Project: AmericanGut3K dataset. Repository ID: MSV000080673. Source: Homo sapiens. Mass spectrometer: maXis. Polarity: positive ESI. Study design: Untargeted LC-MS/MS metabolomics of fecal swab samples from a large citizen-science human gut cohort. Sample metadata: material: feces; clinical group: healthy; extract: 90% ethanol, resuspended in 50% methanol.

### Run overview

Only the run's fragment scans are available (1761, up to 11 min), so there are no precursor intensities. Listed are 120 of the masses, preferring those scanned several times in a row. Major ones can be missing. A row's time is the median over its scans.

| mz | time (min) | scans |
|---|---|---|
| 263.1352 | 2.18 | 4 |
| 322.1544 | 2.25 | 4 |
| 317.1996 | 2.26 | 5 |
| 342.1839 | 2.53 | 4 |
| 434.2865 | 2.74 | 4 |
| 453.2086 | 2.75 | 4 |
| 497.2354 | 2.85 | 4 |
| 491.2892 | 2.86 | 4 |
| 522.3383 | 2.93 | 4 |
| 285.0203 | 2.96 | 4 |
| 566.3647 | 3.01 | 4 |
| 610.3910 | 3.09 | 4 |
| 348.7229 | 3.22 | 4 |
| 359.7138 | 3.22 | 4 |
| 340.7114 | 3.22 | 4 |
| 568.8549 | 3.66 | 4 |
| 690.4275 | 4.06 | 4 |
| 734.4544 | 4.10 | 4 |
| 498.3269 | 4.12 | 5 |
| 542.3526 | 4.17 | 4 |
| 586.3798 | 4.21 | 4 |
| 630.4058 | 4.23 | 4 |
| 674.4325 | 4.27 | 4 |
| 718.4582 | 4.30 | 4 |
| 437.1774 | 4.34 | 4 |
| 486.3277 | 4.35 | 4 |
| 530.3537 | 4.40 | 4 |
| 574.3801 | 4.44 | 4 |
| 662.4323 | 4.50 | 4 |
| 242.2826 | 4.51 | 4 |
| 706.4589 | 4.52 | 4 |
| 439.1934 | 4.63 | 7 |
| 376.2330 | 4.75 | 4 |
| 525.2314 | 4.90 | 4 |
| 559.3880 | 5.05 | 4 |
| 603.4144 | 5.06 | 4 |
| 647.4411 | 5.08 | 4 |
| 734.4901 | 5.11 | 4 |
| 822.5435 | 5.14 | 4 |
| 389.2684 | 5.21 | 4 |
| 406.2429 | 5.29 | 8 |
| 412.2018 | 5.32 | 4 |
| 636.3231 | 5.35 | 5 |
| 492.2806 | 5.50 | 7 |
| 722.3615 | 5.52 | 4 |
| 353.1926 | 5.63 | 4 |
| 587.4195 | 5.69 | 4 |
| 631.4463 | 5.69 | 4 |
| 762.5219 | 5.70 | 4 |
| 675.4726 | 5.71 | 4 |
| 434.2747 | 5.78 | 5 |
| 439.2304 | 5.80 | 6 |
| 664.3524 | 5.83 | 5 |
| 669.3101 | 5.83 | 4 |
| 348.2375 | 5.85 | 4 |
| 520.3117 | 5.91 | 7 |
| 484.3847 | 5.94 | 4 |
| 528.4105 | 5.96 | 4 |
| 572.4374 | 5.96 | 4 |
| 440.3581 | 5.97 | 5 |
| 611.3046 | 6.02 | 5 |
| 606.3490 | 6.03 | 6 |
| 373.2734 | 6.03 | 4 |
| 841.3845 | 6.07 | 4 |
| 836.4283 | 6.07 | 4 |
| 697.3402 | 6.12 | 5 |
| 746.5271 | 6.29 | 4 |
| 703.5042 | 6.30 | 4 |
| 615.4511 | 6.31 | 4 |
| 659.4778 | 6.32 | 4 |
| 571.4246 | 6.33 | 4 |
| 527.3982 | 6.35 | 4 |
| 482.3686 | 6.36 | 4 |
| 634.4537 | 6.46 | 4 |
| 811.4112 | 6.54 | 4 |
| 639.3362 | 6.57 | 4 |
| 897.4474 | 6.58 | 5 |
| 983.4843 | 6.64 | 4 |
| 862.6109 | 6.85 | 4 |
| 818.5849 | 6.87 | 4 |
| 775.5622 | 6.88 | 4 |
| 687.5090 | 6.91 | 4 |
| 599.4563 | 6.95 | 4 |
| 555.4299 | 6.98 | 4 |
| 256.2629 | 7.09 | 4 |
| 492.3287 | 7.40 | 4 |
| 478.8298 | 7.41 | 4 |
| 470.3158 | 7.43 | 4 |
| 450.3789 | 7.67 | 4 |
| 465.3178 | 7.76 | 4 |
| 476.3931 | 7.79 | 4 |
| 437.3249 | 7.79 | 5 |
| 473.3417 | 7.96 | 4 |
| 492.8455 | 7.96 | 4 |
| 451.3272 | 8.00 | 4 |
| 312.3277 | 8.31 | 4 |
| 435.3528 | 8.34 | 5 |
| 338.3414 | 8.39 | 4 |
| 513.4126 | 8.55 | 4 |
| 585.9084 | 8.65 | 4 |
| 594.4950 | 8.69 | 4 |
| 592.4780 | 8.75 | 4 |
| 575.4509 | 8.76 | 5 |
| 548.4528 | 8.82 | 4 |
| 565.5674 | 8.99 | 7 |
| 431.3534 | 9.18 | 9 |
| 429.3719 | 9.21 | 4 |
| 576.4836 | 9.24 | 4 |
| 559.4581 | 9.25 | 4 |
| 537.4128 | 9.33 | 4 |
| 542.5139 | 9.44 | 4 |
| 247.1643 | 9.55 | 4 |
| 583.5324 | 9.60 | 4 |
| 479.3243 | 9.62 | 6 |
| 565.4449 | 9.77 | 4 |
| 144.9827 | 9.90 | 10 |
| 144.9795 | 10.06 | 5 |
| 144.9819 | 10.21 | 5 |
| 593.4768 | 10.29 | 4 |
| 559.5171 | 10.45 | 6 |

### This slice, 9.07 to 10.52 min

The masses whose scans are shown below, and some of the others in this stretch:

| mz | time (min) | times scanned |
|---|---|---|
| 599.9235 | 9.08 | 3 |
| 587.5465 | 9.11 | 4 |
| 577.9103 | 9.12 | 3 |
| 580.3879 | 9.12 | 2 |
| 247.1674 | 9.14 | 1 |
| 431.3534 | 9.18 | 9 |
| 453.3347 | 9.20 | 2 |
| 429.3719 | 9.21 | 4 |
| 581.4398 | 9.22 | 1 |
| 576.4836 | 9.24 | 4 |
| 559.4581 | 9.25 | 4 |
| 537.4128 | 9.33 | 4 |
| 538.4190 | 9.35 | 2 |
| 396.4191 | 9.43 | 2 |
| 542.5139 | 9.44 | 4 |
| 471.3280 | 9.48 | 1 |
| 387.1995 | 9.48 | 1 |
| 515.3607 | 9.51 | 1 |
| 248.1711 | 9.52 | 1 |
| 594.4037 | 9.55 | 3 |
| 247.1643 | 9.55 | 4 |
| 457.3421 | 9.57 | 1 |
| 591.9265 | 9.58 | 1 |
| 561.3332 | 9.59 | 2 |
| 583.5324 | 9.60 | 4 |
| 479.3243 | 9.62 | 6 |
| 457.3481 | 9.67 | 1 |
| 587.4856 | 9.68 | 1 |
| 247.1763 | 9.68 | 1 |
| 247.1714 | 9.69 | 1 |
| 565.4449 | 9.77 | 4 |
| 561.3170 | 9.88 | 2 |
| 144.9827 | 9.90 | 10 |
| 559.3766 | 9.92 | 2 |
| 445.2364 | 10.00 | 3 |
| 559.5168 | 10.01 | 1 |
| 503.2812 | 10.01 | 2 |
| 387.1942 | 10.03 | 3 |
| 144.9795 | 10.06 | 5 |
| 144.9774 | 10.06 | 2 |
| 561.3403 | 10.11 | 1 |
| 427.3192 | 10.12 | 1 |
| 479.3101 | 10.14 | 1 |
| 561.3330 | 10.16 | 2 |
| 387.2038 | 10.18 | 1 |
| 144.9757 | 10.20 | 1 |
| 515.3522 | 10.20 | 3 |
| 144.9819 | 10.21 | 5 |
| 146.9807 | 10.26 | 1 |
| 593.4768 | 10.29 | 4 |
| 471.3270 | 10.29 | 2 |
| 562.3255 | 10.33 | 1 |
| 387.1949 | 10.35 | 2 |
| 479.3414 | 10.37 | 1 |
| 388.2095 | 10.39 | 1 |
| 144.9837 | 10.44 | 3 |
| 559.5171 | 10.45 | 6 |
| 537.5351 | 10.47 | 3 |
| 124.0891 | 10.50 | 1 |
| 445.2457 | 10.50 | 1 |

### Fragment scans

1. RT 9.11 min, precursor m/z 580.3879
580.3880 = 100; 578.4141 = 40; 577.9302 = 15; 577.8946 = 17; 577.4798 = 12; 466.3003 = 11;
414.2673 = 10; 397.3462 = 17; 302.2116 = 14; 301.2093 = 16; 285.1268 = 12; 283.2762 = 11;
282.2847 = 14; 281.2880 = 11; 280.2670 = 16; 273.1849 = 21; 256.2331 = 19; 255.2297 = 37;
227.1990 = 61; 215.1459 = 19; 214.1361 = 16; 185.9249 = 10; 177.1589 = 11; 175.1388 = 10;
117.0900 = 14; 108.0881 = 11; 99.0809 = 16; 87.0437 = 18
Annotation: Low-mass fragments fit 99.0809 C6H11O+, 87.0437 C4H7O2+.

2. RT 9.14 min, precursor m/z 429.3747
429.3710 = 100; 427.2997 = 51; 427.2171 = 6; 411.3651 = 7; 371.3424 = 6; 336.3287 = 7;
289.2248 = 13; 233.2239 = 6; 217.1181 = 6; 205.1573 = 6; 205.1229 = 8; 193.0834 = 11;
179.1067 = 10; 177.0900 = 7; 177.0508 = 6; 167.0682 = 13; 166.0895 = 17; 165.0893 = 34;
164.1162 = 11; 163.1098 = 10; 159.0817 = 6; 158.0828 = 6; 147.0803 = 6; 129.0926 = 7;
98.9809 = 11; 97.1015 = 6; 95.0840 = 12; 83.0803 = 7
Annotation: The ion is C29H49O2+. This scan alone may not settle the call. Some main peaks are unassigned, so the spectrum may be mixed.

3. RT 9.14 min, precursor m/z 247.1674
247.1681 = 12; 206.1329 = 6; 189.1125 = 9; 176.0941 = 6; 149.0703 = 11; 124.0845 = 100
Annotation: Tentative composition C16H23O2+. This scan alone may not settle the call. Some main peaks are unassigned, so the spectrum may be mixed.

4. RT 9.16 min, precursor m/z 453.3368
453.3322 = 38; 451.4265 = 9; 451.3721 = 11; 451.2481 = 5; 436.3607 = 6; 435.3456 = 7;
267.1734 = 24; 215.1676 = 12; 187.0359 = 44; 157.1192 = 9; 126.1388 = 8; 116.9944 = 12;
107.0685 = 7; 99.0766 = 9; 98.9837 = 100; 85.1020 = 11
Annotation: Tentative composition C30H45O3+. This scan alone may not settle the call. Some main peaks are unassigned, so the spectrum may be mixed.

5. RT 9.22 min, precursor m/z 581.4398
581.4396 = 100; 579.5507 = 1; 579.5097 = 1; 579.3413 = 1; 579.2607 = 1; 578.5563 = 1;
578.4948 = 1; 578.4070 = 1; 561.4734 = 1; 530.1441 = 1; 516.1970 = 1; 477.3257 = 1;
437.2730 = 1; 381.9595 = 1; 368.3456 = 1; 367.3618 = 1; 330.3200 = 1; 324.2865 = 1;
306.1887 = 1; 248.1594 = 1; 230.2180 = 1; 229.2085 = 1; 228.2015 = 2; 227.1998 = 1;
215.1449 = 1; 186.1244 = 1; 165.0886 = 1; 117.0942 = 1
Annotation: Tentative composition C32H62NaO7+. This scan alone may not settle the call.

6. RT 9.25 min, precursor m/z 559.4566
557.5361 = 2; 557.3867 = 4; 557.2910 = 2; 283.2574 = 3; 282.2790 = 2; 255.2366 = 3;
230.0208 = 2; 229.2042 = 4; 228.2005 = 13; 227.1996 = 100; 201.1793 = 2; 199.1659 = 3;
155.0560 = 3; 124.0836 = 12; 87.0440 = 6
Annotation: C32H63O7+; most likely C32H62O7 as [M+H]+. No structure assigned. This scan alone may not settle the call.
Assigned peaks:
227.1996 C14H27O2+
87.0440 C4H7O2+
Candidates, with the chance of each:
CCCCCCCCCCCC(=O)OCCOCCOCCOCCOC(=O)CCCCCCCCCCC as [M+H]+, p=45%
CCCCCCCCCCCC(=O)OCCOCCOCCOCCOCCOCCOCCCCCCCC as [M+H-H2O]+, p=7%
none of these, p=48%

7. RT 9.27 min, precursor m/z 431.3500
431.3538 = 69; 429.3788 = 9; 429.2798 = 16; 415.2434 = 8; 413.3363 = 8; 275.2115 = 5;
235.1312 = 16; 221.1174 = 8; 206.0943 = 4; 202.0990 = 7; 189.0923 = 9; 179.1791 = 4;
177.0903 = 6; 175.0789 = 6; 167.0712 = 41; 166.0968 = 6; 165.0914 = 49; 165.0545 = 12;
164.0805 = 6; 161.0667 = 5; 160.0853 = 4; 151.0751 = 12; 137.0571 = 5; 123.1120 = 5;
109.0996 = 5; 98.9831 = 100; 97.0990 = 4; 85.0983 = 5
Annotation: Tentative composition C28H47O3+. This scan alone may not settle the call.

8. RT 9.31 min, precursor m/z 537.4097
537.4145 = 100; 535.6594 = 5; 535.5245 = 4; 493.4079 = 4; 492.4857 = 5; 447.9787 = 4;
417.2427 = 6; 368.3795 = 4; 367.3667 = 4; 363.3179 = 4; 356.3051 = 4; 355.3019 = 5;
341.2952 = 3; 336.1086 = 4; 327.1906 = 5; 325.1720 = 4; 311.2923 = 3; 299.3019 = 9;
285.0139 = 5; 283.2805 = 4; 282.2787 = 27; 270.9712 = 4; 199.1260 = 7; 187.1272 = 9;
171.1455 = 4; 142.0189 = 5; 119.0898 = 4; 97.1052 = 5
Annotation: Tentative composition C30H58NaO6+. This ion alone may not settle the call.

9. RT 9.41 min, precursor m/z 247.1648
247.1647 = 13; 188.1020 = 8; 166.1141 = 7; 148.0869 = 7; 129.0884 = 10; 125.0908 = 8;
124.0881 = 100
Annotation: Tentative composition C12H19N6+. This scan alone may not settle the call.

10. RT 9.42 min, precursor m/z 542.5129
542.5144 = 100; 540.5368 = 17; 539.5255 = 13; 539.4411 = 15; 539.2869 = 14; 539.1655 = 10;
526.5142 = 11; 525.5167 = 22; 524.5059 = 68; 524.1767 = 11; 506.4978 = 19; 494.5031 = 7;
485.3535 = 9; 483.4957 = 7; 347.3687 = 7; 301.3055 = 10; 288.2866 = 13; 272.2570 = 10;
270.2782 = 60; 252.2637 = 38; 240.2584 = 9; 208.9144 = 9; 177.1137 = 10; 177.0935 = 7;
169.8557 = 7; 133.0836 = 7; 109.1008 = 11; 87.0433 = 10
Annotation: C33H68NO4+; most likely C33H67NO4 as [M+H]+. No structure assigned.

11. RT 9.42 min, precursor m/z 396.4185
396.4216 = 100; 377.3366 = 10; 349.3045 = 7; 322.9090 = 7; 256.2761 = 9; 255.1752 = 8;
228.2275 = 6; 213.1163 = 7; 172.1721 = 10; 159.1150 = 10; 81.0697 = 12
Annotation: Tentative composition C26H54NO+. This scan alone may not settle the call.

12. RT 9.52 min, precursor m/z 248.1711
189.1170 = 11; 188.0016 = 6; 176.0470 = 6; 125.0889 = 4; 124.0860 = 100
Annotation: C12H19N6+; most likely C12H18N6 as [M+H]+. No structure assigned. The selected precursor is its M+1 isotope peak.

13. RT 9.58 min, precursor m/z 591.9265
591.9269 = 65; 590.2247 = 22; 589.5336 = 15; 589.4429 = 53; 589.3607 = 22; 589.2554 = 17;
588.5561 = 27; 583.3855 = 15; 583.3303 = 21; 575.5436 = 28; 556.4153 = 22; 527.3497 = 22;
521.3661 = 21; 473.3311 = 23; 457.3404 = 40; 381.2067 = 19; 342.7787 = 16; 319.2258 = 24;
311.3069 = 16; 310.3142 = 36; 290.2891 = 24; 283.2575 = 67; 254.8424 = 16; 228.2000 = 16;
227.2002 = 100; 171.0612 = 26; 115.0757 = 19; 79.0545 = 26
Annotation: Low-mass fragments fit 115.0757 C6H11O2+, 79.0545 C6H7+.

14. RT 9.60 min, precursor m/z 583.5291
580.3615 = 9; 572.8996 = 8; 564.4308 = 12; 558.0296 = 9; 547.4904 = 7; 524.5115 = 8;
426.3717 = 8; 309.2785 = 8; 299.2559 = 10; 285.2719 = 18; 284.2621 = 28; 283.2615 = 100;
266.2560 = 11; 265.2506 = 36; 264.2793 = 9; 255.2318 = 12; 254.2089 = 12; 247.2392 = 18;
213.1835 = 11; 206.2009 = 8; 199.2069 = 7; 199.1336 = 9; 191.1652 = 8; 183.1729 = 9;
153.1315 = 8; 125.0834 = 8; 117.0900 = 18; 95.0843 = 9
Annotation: Tentative composition C36H71O5+.
Assigned peaks:
309.2785 C20H37O2+
299.2559 C18H35O3+
283.2615 C18H35O2+
265.2506 C18H33O+
255.2318 C16H31O2+
213.1835 C13H25O2+
199.1336 C11H19O3+
183.1729 C12H23O+
117.0900 C6H13O2+
95.0843 C7H11+
Candidates for C36H70O5 [M+H]+, with the chance of each:
2-(2-hexadecanoyloxyethoxy)ethyl hexadecanoate, CCCCCCCCCCCCCCCC(=O)OCCOCCOC(=O)CCCCCCCCCCCCCCC, p=13%
12-(12-hydroxyoctadecanoyloxy)octadecanoic acid, CCCCCCC(O)CCCCCCCCCCC(=O)OC(CCCCCC)CCCCCCCCCCC(=O)O, p=6%
12-(7-hydroxyoctadecanoyloxy)octadecanoic acid, CCCCCCCCCCCC(O)CCCCCC(=O)OC(CCCCCC)CCCCCCCCCCC(=O)O, p=3%
none of these, p=78%

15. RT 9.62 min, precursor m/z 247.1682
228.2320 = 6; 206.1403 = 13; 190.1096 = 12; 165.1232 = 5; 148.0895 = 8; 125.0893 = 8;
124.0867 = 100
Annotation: Tentative composition C12H19N6+. This scan alone may not settle the call.
Assigned peaks:
206.1403 C10H16N5+ (C2H3N lost)
124.0867 C6H10N3+

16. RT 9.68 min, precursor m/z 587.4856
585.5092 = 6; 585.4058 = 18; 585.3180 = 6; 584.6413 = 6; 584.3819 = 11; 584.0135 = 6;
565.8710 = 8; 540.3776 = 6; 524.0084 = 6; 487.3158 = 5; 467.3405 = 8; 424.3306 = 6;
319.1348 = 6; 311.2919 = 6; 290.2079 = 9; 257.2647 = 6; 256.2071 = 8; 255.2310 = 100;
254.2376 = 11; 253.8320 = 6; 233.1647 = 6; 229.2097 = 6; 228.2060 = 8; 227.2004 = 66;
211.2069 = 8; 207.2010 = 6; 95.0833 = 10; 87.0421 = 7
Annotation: Tentative composition C34H67O7+. This scan alone may not settle the call.
Assigned peaks:
311.2919 C20H39O2+
255.2310 C16H31O2+
227.2004 C14H27O2+

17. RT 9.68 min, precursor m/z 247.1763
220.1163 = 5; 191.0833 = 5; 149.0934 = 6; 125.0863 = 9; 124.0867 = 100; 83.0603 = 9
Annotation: Low-mass fragments fit 83.0603 C4H7N2+. Formula candidates: C10H23N4O3+ 0.16.

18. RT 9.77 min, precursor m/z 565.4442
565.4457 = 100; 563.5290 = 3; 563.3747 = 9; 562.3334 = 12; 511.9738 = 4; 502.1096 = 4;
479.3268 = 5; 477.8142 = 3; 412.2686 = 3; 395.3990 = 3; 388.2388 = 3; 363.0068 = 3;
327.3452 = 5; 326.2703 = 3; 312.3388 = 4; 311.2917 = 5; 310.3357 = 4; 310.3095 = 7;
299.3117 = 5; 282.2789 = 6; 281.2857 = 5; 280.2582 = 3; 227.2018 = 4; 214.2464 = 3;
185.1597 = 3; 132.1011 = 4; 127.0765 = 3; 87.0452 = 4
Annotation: Tentative composition C32H62NaO6+. This ion alone may not settle the call.

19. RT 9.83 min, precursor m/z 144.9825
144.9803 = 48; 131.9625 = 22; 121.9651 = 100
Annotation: Tentative composition C2H7ClO3P+. This scan alone may not settle the call. Some main peaks are unassigned, so the spectrum may be mixed.

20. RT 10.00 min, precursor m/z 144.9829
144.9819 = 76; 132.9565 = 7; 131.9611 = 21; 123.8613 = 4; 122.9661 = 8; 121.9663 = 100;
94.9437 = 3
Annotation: Likely inorganic or metal-containing ion.

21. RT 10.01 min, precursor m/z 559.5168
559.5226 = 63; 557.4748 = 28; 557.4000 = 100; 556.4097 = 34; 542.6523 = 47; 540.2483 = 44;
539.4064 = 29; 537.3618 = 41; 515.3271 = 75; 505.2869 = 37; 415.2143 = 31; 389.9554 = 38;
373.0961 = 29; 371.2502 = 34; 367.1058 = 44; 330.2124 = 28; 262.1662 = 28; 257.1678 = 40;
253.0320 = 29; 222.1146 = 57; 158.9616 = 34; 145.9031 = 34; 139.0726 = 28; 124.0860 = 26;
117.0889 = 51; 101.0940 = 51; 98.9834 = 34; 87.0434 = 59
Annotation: Low-mass fragments fit 124.0860 C6H10N3+, 87.0434 C4H7O2+.

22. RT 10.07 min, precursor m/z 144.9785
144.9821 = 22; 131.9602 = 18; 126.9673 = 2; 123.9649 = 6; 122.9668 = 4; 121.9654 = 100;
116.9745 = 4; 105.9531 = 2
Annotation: Likely inorganic or metal-containing ion.

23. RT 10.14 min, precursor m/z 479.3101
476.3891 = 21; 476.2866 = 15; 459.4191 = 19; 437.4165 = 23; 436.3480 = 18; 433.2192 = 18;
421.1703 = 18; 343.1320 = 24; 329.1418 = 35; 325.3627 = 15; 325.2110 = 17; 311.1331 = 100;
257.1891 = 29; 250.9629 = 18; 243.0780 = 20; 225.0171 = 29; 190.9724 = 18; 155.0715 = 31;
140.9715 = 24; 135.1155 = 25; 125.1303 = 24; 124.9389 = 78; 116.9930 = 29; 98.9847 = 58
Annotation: Tentative composition C24H48O7P+. This scan alone may not settle the call.

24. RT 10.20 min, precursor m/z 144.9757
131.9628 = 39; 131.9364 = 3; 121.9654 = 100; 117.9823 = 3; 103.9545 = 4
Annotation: Likely inorganic or metal-containing ion.

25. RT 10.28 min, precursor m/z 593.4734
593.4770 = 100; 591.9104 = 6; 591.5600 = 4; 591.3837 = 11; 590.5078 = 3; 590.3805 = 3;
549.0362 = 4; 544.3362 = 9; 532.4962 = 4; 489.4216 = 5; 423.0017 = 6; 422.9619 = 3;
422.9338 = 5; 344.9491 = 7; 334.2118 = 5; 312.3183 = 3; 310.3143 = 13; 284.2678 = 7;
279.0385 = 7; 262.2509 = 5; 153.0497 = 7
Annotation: Tentative composition C36H65O6+. This scan alone may not settle the call.

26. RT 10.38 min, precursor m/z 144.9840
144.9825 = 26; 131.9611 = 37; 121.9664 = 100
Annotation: Tentative composition C5H2N2NaS+. This scan alone may not settle the call. Some main peaks are unassigned, so the spectrum may be mixed.

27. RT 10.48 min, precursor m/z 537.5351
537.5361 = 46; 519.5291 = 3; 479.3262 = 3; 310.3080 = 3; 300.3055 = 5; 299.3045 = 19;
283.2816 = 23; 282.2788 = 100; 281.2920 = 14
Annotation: C34H69N2O2+; most likely C34H68N2O2 as [M+H]+. No structure assigned. This scan alone may not settle the call.
Assigned peaks:
537.5361 precursor
299.3045 C18H39N2O+
282.2788 C18H36NO+
Candidates for C34H68N2O2 [M+H]+, with the chance of each:
N-[2-(hexadecanoylamino)ethyl]hexadecanamide, CCCCCCCCCCCCCCCC(=O)NCCNC(=O)CCCCCCCCCCCCCCC, p=45%
none of these, p=55%

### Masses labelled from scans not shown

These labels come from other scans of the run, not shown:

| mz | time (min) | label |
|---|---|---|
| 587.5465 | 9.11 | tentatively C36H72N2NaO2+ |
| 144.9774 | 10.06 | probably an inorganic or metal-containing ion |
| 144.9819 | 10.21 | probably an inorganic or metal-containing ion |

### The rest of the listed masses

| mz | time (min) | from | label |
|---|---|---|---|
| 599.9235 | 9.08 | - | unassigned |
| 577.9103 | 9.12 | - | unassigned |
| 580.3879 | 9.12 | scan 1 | unassigned |
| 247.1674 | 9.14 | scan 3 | tentatively C16H23O2+ (the spectrum may be mixed) |
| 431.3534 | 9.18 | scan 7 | tentatively C28H47O3+ |
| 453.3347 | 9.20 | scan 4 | tentatively C30H45O3+ (the spectrum may be mixed) |
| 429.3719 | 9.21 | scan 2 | probably C29H49O2+ (the spectrum may be mixed) |
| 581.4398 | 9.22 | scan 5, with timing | probably [M+Na]+ of the molecule that gives 559.4581 (C32H62O7) |
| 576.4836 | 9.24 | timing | probably [M+NH4]+ of the molecule that gives 559.4581 (C32H62O7) |
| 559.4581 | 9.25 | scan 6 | probably C32H62O7 [M+H]+ |
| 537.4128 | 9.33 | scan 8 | tentatively C30H58NaO6+ |
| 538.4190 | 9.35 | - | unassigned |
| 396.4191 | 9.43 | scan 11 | tentatively C26H54NO+ |
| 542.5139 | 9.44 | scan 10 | probably C33H67NO4 [M+H]+ |
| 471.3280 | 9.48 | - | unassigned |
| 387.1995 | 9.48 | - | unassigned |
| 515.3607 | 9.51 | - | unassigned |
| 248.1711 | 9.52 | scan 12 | perhaps an isotope peak of C12H19N6+ |
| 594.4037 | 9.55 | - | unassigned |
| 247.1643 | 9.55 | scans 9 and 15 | tentatively C12H19N6+ |
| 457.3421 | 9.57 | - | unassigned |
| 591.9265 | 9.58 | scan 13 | unassigned |
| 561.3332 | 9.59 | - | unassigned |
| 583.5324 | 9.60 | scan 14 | tentatively C36H71O5+ |
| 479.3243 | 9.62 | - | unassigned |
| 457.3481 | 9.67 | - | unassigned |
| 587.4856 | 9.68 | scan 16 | tentatively C34H67O7+ |
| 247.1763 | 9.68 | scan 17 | unassigned |
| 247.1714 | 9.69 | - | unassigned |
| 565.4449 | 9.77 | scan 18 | tentatively C32H62NaO6+ |
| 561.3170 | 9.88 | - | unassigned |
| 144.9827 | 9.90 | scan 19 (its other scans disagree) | tentatively C2H7ClO3P+ (the spectrum may be mixed) |
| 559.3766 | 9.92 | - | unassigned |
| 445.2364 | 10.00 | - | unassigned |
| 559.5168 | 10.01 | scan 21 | unassigned |
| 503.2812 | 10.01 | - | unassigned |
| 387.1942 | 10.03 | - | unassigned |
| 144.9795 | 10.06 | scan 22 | probably an inorganic or metal-containing ion |
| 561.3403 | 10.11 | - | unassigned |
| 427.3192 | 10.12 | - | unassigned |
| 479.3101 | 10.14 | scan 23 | tentatively C24H48O7P+ |
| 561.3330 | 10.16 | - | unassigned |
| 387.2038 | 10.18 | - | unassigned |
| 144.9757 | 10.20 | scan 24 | probably an inorganic or metal-containing ion |
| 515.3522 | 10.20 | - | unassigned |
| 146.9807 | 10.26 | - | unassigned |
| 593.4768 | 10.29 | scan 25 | tentatively C36H65O6+ |
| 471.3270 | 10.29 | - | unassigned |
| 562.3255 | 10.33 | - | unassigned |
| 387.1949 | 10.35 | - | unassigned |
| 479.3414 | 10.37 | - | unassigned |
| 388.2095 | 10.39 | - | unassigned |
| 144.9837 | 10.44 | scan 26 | tentatively C5H2N2NaS+ (the spectrum may be mixed) |
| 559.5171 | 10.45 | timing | probably [M+Na]+ of the molecule that gives 537.5351 (C34H68N2O2) |
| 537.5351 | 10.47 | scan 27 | probably C34H68N2O2 [M+H]+ |
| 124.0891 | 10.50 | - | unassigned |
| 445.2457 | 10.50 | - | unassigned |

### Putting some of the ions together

- At 9.25 min, 3 masses probably come from one molecule, C32H62O7: 559.4581 [M+H]+, 581.4398 [M+Na]+ and 576.4836 [M+NH4]+.
- At 10.47 min, 2 masses probably come from one molecule, C34H68N2O2: 537.5351 [M+H]+ and 559.5171 [M+Na]+.